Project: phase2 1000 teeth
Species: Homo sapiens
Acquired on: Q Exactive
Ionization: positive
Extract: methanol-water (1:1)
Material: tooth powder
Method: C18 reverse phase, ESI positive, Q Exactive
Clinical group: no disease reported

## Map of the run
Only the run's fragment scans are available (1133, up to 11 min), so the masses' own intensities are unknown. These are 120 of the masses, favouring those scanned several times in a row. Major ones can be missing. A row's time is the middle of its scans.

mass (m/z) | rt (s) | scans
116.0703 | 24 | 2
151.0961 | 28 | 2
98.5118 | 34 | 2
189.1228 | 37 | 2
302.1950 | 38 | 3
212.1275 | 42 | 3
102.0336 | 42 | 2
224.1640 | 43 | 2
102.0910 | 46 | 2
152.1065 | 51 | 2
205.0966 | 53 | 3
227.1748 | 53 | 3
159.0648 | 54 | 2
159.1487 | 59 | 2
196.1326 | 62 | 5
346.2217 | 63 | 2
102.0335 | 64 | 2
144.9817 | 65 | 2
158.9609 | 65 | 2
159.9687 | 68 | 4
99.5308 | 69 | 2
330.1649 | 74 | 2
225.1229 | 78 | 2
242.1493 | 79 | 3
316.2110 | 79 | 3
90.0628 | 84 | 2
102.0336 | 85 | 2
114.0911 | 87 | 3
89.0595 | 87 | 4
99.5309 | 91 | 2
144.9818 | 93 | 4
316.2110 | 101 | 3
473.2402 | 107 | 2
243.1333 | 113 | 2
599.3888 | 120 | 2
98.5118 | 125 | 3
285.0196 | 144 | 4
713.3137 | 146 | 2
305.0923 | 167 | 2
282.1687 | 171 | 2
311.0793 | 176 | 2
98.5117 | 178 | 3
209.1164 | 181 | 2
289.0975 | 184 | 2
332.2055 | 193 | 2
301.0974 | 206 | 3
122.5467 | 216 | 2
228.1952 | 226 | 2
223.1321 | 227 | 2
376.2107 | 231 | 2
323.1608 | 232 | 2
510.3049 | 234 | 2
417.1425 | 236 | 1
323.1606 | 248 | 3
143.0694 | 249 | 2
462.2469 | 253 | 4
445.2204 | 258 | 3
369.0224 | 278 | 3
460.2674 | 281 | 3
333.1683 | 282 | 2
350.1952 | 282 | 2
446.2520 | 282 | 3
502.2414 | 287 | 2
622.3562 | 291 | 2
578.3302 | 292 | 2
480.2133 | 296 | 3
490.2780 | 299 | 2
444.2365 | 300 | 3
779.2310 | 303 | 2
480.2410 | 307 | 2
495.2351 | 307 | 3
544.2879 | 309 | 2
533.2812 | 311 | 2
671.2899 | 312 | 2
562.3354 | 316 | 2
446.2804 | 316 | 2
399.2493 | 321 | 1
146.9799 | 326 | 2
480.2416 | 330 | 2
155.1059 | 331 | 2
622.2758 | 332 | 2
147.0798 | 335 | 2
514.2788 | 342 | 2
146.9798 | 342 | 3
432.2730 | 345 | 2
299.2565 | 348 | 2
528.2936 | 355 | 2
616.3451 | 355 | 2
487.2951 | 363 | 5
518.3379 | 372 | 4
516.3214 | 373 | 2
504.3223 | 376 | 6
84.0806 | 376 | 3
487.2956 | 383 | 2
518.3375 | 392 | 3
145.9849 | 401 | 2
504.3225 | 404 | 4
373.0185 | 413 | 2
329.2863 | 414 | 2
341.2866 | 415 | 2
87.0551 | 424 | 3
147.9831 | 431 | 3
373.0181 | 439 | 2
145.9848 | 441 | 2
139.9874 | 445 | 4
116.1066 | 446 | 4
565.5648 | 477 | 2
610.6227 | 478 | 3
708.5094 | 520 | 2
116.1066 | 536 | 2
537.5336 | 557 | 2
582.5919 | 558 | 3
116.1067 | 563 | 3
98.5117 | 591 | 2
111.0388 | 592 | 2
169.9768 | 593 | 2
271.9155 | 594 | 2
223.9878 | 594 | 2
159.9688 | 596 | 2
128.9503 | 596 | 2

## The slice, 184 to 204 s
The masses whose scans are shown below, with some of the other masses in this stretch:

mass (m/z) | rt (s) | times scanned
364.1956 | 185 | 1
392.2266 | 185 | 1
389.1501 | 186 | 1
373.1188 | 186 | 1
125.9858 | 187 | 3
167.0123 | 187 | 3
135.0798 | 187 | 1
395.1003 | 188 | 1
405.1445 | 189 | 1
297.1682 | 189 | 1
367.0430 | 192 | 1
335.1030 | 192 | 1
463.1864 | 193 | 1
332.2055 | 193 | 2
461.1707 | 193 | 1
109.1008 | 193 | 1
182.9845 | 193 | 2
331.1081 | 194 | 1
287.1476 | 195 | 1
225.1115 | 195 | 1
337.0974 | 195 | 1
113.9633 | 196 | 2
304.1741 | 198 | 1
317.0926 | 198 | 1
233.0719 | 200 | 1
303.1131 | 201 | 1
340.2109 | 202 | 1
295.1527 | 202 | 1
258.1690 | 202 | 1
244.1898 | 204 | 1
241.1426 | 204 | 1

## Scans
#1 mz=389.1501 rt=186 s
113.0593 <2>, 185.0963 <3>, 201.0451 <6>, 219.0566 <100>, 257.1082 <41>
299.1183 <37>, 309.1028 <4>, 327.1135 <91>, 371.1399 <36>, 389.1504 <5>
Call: Tentative composition C21H26O5P+. Estimated probability 0.61.
Assigned peaks:
  389.1504 C21H26O5P+ precursor
  371.1399 C21H24O4P+ loss of H2O
  327.1135 C19H20O3P+ loss of C2H6O2

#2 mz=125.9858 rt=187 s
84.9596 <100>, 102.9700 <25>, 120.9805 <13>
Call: Reads as calcium adduct ion (CaC3H4NO2+). Estimated probability 0.65.

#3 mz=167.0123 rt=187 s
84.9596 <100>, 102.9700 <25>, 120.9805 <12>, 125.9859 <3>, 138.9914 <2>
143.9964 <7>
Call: Likely inorganic or metal-containing ion. Estimated probability 0.80.

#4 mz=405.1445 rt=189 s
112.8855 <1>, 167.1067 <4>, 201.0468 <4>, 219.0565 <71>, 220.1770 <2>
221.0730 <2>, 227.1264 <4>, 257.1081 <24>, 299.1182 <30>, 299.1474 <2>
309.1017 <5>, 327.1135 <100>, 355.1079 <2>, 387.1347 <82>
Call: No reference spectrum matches. Candidate ion formulas, none certain: C21H26O6P+, score 0.65; C22H26ClO5+, score 0.12. If right, neutral C21H25O6P, [M+H]+. If C21H26O6P+: peaks explained: 387.1347 C21H24O5P+, 327.1135 C19H20O3P+, 167.1067 C10H15O2+. Mass differences fit H2O to 387.1347.

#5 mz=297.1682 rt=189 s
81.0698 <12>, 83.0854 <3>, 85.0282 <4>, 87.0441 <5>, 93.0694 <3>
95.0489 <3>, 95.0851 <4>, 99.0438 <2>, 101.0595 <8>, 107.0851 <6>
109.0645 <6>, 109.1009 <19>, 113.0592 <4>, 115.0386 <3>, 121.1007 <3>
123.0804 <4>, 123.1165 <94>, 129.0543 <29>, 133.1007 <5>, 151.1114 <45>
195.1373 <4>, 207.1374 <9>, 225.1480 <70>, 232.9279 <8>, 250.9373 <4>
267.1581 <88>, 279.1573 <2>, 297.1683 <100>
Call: Tentative composition C16H25O5+. Estimated probability 0.61.
Assigned peaks:
  297.1683 C16H25O5+ precursor
  267.1581 C15H23O4+ loss of CH2O
  225.1480 C13H21O3+ loss of C3H4O2
  207.1374 C13H19O2+ loss of C3H6O3
  195.1373 C12H19O2+
  151.1114 C10H15O+
  133.1007 C10H13+
  129.0543 C6H9O3+
  123.1165 C9H15+
  109.1009 C8H13+
  109.0645 C7H9O+
  107.0851 C8H11+
  101.0595 C5H9O2+
  95.0851 C7H11+
  87.0441 C4H7O2+
  85.0282 C4H5O2+
  81.0698 C6H9+

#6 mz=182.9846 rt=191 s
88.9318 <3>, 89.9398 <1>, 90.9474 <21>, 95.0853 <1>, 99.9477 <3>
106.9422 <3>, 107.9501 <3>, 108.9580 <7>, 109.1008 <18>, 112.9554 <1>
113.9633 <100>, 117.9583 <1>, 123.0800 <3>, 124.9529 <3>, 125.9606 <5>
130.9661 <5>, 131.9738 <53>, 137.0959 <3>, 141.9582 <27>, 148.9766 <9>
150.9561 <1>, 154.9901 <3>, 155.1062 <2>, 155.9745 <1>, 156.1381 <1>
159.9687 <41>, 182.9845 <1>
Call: Likely inorganic or metal-containing ion. Estimated probability 0.80.

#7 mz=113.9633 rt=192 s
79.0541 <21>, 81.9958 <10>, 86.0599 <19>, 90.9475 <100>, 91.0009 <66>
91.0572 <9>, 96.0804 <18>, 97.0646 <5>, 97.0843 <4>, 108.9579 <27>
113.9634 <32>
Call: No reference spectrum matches. No formula scored well.

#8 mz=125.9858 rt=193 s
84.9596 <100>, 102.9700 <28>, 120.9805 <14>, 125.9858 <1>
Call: Reads as calcium adduct ion (CaC3H4NO2+). Estimated probability 0.65.

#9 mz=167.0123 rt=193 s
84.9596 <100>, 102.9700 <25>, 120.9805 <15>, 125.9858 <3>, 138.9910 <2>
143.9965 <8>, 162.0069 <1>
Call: Likely inorganic or metal-containing ion. Estimated probability 0.80.

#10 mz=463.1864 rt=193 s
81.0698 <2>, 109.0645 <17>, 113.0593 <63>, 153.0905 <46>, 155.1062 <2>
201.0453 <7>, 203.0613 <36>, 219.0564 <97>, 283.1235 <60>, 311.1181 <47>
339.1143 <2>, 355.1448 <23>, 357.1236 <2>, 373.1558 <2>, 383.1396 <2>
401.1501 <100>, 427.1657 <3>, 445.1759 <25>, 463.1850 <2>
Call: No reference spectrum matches. Candidate ion formulas, none certain: C24H32O7P+, score 0.81. If right, neutral C24H31O7P, [M+H]+. If C24H32O7P+: assigned ions: 445.1759 C24H30O6P+, 401.1501 C22H26O5P+, 355.1448 C21H24O3P+, 153.0905 C9H13O2+, 113.0593 C6H9O2+, 109.0645 C7H9O+. Mass differences fit H2O to 445.1759, C6H12O6 to 283.1235.

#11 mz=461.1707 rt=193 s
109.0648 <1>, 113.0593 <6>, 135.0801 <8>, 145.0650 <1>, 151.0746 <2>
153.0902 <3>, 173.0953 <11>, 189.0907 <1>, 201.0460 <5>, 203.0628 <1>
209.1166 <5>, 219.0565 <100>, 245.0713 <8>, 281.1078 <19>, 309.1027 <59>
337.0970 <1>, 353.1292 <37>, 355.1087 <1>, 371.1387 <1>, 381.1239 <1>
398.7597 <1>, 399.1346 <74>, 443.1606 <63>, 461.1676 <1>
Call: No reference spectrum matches. Candidate ion formulas, none certain: C24H30O7P+, score 0.80; C25H30ClO6+, score 0.09. If C24H30O7P+: fragment formulas: 443.1606 C24H28O6P+, 399.1346 C22H24O5P+, 353.1292 C21H22O3P+, 209.1166 C12H17O3+, 173.0953 C12H13O+, 135.0801 C9H11O+, 113.0593 C6H9O2+. Mass differences fit H2O to 443.1606, C6H12O6 to 281.1078.

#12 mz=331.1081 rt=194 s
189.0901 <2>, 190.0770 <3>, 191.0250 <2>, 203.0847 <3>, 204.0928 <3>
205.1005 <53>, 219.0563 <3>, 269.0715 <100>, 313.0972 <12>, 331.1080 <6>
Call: Tentative composition C17H16FN2O4+. A better scan would help confirm this. Estimated probability 0.68.
Assigned peaks:
  331.1080 C17H16FN2O4+ precursor
  313.0972 C17H14FN2O3+ loss of H2O
  269.0715 C15H10FN2O2+ loss of C2H6O2
  205.1005 C16H13+

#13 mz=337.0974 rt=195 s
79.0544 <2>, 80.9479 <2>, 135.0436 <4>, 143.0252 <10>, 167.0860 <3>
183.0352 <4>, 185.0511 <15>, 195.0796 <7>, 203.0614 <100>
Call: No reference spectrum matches. Candidate ion formulas, none certain: C20H18O3P+, score 0.86.

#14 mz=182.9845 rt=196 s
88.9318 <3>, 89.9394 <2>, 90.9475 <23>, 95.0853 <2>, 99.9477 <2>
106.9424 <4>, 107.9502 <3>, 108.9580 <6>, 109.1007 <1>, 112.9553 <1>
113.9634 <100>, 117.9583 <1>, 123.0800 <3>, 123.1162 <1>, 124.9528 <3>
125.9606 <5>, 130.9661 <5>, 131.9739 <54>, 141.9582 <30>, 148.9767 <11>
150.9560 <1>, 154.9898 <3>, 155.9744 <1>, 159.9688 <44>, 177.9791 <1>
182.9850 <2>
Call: Reads as iron adduct ion (FeC5H7N2O2+). Estimated probability 0.91.

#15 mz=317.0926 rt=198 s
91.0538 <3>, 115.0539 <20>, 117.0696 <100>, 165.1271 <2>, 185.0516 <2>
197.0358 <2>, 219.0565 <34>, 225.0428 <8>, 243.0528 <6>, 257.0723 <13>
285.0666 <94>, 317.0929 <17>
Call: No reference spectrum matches. Candidate ion formulas, none certain: C17H18O4P+, score 0.62; C16H14FN2O4+, score 0.38. If right, neutral C17H17O4P, [M+H]+. If C17H18O4P+: fragments: 285.0666 C16H14O3P+, 117.0696 C9H9+, 115.0539 C9H7+. Mass differences fit CH4O to 285.0666, C2H4O2 to 257.0723.

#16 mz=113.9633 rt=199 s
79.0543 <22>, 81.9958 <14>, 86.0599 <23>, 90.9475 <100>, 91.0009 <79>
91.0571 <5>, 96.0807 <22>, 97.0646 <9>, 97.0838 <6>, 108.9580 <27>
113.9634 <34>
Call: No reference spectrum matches. No formula scored well.

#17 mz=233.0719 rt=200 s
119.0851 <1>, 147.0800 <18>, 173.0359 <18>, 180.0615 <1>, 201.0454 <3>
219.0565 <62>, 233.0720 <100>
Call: Reads as calcium adduct ion (CaC11H15NO2+). Estimated probability 0.71.

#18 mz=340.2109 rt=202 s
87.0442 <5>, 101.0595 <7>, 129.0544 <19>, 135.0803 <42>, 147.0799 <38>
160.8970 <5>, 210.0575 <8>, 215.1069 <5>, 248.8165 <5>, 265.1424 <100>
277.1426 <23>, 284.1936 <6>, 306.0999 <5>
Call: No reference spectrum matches. Candidate ion formulas, none certain: C18H30NO5+, score 0.82. If C18H30NO5+: peaks explained: 277.1426 C16H21O4+, 265.1424 C15H21O4+, 147.0799 C10H11O+, 135.0803 C9H11O+, 129.0544 C6H9O3+, 101.0595 C5H9O2+, 87.0442 C4H7O2+.

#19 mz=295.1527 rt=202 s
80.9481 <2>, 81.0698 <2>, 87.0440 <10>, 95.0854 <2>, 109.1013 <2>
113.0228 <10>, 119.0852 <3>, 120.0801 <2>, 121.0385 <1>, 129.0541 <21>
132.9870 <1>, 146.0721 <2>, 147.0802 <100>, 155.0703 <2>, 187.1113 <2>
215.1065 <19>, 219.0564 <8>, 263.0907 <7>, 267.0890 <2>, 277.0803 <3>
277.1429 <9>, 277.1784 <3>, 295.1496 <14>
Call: Ion C16H23O5+, likely [M+H]+ of C16H22O5; structure open. Estimated probability 0.86.
Assigned peaks:
  277.1429 C16H21O4+ loss of H2O
  215.1065 C14H15O2+
  147.0802 C10H11O+
  129.0541 C6H9O3+
  113.0228 C5H5O3+
  87.0440 C4H7O2+

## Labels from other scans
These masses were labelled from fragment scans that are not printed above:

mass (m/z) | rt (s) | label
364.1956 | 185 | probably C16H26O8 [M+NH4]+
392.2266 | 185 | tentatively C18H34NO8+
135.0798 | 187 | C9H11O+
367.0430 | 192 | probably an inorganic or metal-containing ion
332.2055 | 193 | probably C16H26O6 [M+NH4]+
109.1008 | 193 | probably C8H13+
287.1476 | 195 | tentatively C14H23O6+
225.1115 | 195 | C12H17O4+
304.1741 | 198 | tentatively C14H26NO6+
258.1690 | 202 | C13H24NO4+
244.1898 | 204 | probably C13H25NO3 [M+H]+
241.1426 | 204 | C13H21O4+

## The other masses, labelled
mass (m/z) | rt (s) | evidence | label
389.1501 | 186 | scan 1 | tentatively C21H26O5P+
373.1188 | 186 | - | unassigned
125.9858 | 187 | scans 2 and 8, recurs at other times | probably a calcium adduct ion (perhaps background, or a peak's tail)
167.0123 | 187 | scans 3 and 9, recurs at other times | probably an inorganic or metal-containing ion (perhaps background, or a peak's tail)
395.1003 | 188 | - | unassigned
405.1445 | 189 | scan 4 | unassigned
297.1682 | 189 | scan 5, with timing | probably [M+H-H2O]+ of the molecule that gives 332.2055 (C16H26O6)
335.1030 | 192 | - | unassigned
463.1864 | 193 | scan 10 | unassigned
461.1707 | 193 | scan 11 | unassigned
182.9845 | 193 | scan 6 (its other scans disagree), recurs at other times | probably an inorganic or metal-containing ion (perhaps background, or a peak's tail)
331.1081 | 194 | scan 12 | tentatively C17H16FN2O4+
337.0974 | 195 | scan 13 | unassigned
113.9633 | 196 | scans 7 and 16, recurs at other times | unassigned (perhaps background, or a peak's tail)
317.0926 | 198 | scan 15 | unassigned
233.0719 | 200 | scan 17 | probably a calcium adduct ion
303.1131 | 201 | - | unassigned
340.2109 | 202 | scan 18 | unassigned
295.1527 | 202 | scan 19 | probably C16H22O5 [M+H]+

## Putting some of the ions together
- At 193 s, 2 masses probably come from one molecule, C16H26O6: 332.2055 [M+NH4]+ and 297.1682 [M+H-H2O]+.